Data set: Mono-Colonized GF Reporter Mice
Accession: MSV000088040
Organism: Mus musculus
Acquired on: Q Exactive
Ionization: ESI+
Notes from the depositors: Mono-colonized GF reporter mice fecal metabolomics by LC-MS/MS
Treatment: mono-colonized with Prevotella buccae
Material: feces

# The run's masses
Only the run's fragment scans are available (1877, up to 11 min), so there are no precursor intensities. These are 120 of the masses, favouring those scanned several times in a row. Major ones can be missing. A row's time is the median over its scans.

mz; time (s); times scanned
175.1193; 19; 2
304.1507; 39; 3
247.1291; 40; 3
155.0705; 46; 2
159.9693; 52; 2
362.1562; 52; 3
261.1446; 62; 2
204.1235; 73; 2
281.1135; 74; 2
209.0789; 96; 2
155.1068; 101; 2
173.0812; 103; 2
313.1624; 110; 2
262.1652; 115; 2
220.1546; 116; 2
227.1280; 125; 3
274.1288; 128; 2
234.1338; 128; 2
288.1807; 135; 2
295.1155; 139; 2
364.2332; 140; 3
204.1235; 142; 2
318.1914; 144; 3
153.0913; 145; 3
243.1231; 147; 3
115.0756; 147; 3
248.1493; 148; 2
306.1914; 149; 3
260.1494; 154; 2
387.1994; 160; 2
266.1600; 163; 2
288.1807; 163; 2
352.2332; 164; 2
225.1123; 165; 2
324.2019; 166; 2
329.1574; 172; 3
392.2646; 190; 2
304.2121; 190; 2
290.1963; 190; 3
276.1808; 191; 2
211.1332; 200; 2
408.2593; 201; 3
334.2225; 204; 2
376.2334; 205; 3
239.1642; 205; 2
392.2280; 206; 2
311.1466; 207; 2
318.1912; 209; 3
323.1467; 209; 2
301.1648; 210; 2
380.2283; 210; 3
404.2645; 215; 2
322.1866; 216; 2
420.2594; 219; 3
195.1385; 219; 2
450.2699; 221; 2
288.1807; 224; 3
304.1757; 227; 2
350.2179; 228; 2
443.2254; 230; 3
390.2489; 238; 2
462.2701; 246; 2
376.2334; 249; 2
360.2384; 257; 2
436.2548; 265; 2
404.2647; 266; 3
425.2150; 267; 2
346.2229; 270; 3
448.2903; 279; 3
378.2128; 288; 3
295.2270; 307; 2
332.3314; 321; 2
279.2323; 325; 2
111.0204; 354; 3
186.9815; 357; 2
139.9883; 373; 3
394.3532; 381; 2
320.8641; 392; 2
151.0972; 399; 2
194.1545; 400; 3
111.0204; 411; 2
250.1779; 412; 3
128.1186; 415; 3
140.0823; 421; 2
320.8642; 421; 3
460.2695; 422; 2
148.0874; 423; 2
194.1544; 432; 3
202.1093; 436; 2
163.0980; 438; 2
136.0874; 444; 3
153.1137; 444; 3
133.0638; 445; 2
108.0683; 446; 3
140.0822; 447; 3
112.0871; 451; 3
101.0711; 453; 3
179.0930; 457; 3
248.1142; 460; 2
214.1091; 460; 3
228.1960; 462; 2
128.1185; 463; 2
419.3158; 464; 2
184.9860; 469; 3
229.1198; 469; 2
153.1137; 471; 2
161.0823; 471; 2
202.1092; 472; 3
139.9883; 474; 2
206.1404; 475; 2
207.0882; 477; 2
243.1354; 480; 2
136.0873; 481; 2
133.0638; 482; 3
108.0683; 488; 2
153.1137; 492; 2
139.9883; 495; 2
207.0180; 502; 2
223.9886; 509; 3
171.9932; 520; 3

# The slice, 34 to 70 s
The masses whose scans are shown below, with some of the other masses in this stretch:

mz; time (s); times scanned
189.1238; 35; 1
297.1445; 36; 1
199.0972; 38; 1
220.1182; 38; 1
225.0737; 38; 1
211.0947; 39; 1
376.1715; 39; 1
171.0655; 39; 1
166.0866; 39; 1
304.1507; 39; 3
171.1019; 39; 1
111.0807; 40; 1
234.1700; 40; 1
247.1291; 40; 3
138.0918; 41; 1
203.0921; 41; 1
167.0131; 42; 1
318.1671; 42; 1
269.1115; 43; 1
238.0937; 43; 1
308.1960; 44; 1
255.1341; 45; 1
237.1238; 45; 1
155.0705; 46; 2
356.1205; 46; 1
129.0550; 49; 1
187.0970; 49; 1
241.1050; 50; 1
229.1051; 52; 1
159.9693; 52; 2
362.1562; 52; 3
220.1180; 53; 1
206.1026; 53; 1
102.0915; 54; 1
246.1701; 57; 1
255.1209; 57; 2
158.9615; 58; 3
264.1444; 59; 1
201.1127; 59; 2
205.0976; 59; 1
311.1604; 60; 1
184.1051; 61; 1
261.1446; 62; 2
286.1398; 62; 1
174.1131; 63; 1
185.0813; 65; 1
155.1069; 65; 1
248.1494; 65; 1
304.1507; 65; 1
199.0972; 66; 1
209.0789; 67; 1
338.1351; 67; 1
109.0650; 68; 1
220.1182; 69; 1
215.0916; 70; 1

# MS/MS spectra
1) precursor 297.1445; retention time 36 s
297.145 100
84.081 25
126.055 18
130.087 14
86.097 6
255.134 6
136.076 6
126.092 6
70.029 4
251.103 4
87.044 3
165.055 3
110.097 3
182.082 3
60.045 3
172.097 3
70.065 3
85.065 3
Precursor loses C2H2O to 255.134, C2H6O to 251.103. Assigned ions: 130.087 C6H12NO2+, 126.055 C6H8NO2+, 86.097 C5H12N+, 84.081 C5H10N+. Likely formula C14H20N2O5 ([M+H]+, ion C14H21N2O5+). Likely class: Carboxylic acids and derivatives.

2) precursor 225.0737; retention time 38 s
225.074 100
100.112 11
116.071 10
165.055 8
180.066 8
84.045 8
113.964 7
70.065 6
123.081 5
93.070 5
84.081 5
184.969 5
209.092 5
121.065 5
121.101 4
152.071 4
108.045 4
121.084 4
By mass alone: 116.071 C5H10NO2+, 93.070 C7H9+, 84.045 C4H6NO+, 70.065 C4H8N+. Formula: undetermined. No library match.

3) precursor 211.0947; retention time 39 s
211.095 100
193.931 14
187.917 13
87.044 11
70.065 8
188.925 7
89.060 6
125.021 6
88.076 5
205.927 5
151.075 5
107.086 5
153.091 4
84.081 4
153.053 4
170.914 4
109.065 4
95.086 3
By mass alone: 95.086 C7H11+, 89.060 C4H9O2+, 88.076 C4H10NO+, 87.044 C4H7O2+, 70.065 C4H8N+. Formula: undetermined. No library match.

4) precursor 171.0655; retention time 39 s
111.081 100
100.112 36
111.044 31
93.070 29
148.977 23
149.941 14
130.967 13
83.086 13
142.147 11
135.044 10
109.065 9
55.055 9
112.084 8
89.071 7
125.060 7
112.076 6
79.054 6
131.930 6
Precursor loses 2 H2O to 135.044, C2H4O2 to 111.044. Assigned product ions: 135.044 C8H7O2+, 111.044 C6H7O2+, 93.070 C7H9+, 83.086 C6H11+. Likely formula C8H10O4 ([M+H]+, ion C8H11O4+).
Possible structures for C8H10O4 [M+H]+ (probability):
3,4-dihydroxyphenylglycol, OCC(O)c1ccc(O)c(O)c1: 0.07
1,6-Dihydroxy-4-methylcyclohexa-2,4-diene-1-carboxylic acid, CC1=CC(O)C(O)(C(=O)O)C=C1: 0.04
not listed: 0.89

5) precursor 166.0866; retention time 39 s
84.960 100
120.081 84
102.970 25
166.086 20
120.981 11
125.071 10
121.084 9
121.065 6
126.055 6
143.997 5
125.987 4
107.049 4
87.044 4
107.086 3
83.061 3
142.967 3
Precursor loses CH2O2 to 120.081. Fragments: 126.055 C6H8NO2+, 121.065 C8H9O+, 120.081 C8H10N+. The ion is C9H12NO2+. Much of the strong signal is not assigned to this ion.

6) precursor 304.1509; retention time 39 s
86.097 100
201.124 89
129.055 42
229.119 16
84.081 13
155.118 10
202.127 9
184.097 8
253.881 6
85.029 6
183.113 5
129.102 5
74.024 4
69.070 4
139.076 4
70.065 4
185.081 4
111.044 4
Likely formula C12H21N3O6 ([M+H]+, ion C12H22N3O6+).

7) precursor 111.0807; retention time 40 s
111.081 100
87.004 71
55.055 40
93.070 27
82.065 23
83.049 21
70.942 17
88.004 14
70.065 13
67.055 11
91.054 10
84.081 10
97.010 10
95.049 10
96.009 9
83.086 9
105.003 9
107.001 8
Precursor loses H2O to 93.070, CO to 83.086, C2H4 to 83.049. By mass alone: 93.070 C7H9+, 82.065 C5H8N+, 70.065 C4H8N+, 67.055 C5H7+, 55.055 C4H7+. Formula: undetermined. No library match.

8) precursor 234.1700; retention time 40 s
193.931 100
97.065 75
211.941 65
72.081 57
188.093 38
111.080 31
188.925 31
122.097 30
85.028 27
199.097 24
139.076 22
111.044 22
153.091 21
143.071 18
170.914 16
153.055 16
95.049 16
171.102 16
Ion formula probably C11H24NO4+.

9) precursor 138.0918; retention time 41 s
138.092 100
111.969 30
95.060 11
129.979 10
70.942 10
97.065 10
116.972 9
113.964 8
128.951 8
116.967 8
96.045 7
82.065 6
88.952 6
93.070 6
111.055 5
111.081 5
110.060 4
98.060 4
Precursor loses HCN to 111.081, C2H4 to 110.060, C3H6 to 96.045, CH3NO to 93.070. The ion is C8H12NO+. A better scan would help confirm this.

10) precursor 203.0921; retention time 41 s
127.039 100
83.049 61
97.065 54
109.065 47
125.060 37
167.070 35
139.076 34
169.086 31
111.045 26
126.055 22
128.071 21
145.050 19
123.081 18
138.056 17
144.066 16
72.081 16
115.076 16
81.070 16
Precursor loses 2 H2O to 167.070, CH2O2 + H2O to 139.076. By mass alone: 144.066 C6H10NO3+, 138.056 C7H8NO2+, 115.076 C6H11O2+, 81.070 C6H9+, 72.081 C4H10N+. Formula: undetermined. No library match.

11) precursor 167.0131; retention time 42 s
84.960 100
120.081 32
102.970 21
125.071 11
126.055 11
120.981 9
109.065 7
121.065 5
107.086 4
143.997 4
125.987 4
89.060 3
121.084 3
Likely calcium adduct ion: CaC5H7N2O2+.

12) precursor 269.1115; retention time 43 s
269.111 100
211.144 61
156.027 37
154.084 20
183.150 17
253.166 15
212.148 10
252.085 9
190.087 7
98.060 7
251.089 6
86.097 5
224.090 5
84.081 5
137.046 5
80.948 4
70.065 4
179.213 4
Precursor loses NH3 to 252.085. Assigned product ions: 156.027 C4H7NNaO4+, 154.084 C6H13NNaO2+. Likely formula C10H18N2O5 ([M+Na]+, ion C10H18N2NaO5+).

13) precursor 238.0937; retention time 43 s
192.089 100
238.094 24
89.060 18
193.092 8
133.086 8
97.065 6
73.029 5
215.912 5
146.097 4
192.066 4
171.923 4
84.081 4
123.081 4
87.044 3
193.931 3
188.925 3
Precursor loses CH2O2 to 192.089. Fragment formulas: 192.089 C8H10N5O+, 97.065 C6H9O+, 89.060 C4H9O2+, 73.029 C3H5O2+. Ion formula probably C9H12N5O3+.
Possible structures for C9H11N5O3 [M+H]+ (probability):
Sepiapterin, CC(O)C(=O)C1=Nc2c([nH]c(N)nc2=O)NC1: 0.32
not listed: 0.68

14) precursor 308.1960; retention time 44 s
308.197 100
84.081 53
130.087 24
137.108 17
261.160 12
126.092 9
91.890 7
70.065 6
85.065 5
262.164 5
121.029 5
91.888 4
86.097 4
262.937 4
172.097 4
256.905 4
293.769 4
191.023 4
Ion formula probably C16H26N3O3+.
Possible structures for C16H25N3O3 [M+H]+ (probability):
CC(=O)NC(CCCCNCCCc1cccnc1)C(=O)O (in silico): 0.11
not listed: 0.89

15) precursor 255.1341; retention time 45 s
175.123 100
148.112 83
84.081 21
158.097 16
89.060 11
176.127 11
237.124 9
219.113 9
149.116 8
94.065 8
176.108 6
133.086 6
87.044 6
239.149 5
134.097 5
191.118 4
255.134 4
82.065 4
[M+H]+ of C12H18N2O4; best candidate, uncertain: pyrraline, NC(CCCCn1c(C=O)ccc1CO)C(=O)O. Likely class: Carboxylic acids and derivatives.
Possible structures for C12H18N2O4 [M+H]+ (probability):
pyrraline, NC(CCCCn1c(C=O)ccc1CO)C(=O)O: 0.68
NC(CCCCc1cc(CO)[nH]c1C=O)C(=O)O: 0.04
not listed: 0.28

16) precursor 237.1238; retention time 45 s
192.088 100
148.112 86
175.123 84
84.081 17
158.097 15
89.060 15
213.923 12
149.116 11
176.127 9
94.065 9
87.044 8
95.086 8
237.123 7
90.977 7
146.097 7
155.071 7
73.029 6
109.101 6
Elutes with scan 15, and the two masses fit one molecule, C12H18N2O4, as [M+H]+ there and [M+H-H2O]+ here. That would make the ion C12H17N2O3+.
Possible structures for C12H18N2O4 [M+H-H2O]+ (probability):
pyrraline, NC(CCCCn1c(C=O)ccc1CO)C(=O)O: 0.23
not listed: 0.77

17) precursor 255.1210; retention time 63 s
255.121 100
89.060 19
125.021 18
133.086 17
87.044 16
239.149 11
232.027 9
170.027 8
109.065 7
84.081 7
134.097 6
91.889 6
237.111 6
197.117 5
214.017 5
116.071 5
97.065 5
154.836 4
Precursor loses H2O to 237.111. By mass alone: 134.097 C9H12N+, 116.071 C5H10NO2+, 89.060 C4H9O2+, 87.044 C4H7O2+, 84.081 C5H10N+. Formula: undetermined. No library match.

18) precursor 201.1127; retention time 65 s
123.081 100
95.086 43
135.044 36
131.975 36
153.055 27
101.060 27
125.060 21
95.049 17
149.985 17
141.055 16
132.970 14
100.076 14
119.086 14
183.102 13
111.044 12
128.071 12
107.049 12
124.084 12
Precursor loses H2O to 183.102. Assigned product ions: 153.055 C8H9O3+, 135.044 C8H7O2+, 101.060 C5H9O2+, 95.086 C7H11+. Likely formula C10H16O4 ([M+H]+, ion C10H17O4+).

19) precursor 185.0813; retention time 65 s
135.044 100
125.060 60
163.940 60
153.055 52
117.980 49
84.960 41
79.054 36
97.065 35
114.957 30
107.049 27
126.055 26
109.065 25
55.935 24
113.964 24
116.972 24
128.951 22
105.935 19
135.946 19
Precursor loses CH4O to 153.055, C2H4O2 to 125.060. By mass alone: 79.054 C6H7+. Formula: undetermined. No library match.

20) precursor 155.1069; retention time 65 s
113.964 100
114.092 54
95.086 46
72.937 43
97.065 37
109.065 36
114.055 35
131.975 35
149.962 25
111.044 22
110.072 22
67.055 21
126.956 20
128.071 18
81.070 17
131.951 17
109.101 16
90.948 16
Precursor loses CH2O2 to 109.101, C2H6O to 109.065, C2H4O2 to 95.086. Assigned ions: 111.044 C6H7O2+, 109.065 C7H9O+, 97.065 C6H9O+, 95.086 C7H11+. Likely formula C9H14O2 ([M+H]+, ion C9H15O2+). Much of the strong signal is not assigned to this ion.

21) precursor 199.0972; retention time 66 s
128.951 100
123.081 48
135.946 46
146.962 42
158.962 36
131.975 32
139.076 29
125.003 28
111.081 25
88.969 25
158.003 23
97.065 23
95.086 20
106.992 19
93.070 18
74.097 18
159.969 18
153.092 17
Precursor loses CH2O2 to 153.092, C2H4O2 to 139.076. The ion is C10H15O4+. A better scan would help confirm this. Much of the strong signal is not assigned to this ion.

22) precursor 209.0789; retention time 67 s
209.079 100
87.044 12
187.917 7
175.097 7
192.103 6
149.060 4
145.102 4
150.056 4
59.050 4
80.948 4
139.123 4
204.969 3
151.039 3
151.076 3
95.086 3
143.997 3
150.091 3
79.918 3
Ion formula probably C9H14NaO4+. A better scan would help confirm this.

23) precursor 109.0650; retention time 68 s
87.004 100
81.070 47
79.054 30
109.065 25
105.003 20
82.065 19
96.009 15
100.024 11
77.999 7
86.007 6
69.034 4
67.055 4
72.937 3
Precursor loses CO to 81.070, CH2O to 79.054. The ion is C7H9O+. This ion alone may not settle the call. Much of the strong signal is not assigned to this ion.

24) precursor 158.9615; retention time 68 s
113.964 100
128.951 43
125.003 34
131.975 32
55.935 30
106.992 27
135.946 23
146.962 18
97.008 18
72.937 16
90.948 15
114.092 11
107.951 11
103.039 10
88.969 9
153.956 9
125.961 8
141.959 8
Likely salt cluster ion.

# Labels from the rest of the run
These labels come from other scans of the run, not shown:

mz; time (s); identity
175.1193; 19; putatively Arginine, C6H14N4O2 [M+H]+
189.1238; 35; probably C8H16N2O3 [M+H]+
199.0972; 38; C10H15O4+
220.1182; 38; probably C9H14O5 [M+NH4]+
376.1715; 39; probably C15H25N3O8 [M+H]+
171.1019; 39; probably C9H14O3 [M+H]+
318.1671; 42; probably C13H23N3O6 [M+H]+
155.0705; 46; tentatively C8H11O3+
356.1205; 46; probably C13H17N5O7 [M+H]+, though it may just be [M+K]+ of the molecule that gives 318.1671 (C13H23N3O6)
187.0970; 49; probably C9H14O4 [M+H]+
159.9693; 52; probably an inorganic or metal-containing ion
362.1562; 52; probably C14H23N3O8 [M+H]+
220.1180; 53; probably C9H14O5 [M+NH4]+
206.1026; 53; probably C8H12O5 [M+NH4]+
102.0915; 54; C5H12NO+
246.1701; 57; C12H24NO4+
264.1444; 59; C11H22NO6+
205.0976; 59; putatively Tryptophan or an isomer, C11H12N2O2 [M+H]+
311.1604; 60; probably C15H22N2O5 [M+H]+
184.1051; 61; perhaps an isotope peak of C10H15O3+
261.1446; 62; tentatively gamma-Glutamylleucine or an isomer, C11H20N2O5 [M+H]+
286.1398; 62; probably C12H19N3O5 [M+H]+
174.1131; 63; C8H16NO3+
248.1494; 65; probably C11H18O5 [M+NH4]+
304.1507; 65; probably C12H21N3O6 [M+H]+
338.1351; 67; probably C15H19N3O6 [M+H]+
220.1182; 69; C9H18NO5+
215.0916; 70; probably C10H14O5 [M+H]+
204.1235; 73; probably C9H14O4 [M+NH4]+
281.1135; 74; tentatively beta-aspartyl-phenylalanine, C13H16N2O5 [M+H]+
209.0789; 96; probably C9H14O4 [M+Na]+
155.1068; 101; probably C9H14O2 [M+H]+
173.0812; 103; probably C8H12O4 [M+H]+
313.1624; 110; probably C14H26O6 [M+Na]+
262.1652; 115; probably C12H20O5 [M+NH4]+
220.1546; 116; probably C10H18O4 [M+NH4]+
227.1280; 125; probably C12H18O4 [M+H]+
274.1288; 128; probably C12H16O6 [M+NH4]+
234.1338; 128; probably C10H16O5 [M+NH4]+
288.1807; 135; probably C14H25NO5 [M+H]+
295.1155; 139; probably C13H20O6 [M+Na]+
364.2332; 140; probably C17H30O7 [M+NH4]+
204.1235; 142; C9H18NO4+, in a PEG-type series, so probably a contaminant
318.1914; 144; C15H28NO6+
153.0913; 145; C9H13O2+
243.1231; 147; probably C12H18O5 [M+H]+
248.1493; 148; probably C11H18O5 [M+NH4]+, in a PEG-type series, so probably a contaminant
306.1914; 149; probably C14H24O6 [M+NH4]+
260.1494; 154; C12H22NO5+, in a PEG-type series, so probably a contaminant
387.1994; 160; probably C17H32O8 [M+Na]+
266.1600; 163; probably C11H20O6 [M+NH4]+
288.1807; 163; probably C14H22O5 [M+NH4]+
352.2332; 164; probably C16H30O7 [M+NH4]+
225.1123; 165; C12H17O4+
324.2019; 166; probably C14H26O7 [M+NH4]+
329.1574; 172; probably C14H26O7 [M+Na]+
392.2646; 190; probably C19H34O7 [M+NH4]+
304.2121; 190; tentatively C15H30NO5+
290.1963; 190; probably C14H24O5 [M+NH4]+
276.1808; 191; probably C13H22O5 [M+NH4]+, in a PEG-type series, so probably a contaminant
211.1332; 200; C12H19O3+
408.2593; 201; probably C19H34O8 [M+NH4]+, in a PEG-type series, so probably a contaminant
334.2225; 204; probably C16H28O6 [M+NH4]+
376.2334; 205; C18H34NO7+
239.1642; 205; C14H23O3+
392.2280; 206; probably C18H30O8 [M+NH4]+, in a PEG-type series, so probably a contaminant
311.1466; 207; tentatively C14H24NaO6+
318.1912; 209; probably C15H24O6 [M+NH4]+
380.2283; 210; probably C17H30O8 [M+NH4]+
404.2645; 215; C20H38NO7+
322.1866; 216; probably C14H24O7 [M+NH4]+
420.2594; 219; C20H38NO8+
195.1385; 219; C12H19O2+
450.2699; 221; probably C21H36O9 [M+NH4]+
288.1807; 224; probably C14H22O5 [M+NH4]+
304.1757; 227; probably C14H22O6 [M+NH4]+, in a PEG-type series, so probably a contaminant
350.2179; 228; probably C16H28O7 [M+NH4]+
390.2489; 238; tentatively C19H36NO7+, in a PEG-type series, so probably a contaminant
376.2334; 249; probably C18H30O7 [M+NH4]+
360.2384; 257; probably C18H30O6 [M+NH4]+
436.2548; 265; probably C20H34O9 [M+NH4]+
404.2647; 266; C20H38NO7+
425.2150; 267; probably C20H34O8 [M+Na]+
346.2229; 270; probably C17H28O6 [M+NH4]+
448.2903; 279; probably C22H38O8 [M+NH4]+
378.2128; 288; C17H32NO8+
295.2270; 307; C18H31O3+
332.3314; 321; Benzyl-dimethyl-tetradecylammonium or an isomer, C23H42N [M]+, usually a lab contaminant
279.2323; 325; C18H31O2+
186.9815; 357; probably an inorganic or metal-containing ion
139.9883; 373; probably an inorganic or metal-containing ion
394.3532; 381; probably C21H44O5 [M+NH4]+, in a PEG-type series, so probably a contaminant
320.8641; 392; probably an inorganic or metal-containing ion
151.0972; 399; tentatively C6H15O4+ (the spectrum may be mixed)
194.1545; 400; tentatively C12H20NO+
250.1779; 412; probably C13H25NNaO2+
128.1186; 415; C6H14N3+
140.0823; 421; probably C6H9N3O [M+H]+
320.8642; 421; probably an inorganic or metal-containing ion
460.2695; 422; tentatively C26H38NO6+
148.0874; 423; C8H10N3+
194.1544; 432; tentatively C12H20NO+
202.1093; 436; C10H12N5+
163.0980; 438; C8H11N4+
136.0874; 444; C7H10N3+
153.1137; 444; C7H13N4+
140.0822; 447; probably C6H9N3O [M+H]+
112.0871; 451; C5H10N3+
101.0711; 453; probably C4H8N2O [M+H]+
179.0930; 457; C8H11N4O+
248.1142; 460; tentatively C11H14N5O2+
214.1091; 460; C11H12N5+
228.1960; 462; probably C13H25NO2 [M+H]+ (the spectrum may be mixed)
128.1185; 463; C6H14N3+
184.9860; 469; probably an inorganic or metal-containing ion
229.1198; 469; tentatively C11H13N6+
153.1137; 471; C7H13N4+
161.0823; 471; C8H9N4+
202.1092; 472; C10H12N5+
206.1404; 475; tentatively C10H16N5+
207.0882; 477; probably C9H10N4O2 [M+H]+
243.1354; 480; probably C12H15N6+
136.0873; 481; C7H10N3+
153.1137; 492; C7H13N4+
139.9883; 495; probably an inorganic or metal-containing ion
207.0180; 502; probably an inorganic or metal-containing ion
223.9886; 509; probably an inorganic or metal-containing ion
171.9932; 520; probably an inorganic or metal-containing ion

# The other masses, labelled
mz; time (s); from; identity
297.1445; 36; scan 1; probably C14H20N2O5 [M+H]+
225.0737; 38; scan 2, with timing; probably [M+Na]+ of the molecule that gives 220.1182 (C9H14O5)
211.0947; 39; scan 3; unknown
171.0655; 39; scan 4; probably C8H10O4 [M+H]+
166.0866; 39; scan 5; probably C9H12NO2+ (the spectrum may be mixed)
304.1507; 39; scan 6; probably C12H21N3O6 [M+H]+
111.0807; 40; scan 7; unknown
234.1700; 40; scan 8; tentatively C11H24NO4+
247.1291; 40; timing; probably [M+H]+ of the molecule that gives 269.1115 (C10H18N2O5)
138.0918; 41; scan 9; probably C8H12NO+
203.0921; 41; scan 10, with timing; probably [M+H]+ of the molecule that gives 220.1182 (C9H14O5)
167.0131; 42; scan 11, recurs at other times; probably a calcium adduct ion (perhaps background, or a peak's tail)
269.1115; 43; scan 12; probably C10H18N2O5 [M+Na]+
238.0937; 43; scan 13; tentatively C9H12N5O3+
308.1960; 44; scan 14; tentatively C16H26N3O3+
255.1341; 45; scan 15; tentatively pyrraline, C12H18N2O4 [M+H]+
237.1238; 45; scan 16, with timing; probably [M+H-H2O]+ of the molecule that gives 255.1341 (tentatively pyrraline)
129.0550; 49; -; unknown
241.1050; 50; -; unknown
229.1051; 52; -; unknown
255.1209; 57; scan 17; unknown
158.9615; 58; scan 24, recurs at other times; probably a salt cluster ion (perhaps background, or a peak's tail)
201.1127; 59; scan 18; probably C10H16O4 [M+H]+
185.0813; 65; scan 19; unknown
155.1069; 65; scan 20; probably C9H14O2 [M+H]+ (the spectrum may be mixed)
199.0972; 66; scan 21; probably C10H15O4+ (the spectrum may be mixed)
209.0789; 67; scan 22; tentatively C9H14NaO4+
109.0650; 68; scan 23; probably C7H9O+ (the spectrum may be mixed)
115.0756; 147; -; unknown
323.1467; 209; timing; probably [M+Na]+ of the molecule that gives 318.1912 (C15H24O6)
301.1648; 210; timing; probably [M+H]+ of the molecule that gives 318.1912 (C15H24O6)
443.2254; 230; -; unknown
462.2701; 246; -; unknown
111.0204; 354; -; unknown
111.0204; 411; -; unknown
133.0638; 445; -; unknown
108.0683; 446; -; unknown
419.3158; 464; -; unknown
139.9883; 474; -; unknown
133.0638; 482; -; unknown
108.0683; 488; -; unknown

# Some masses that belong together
- At 38 s, 3 masses probably come from one molecule, C9H14O5: 220.1182 [M+NH4]+, 203.0921 [M+H]+ and 225.0737 [M+Na]+.
- At 43 s, 2 masses probably come from one molecule, C10H18N2O5: 269.1115 [M+Na]+ and 247.1291 [M+H]+.
- At 45 s, 2 masses probably come from one molecule, tentatively pyrraline (C12H18N2O4): 255.1341 [M+H]+ and 237.1238 [M+H-H2O]+.
- At 209 s, 3 masses probably come from one molecule, C15H24O6: 318.1912 [M+NH4]+, 301.1648 [M+H]+ and 323.1467 [M+Na]+.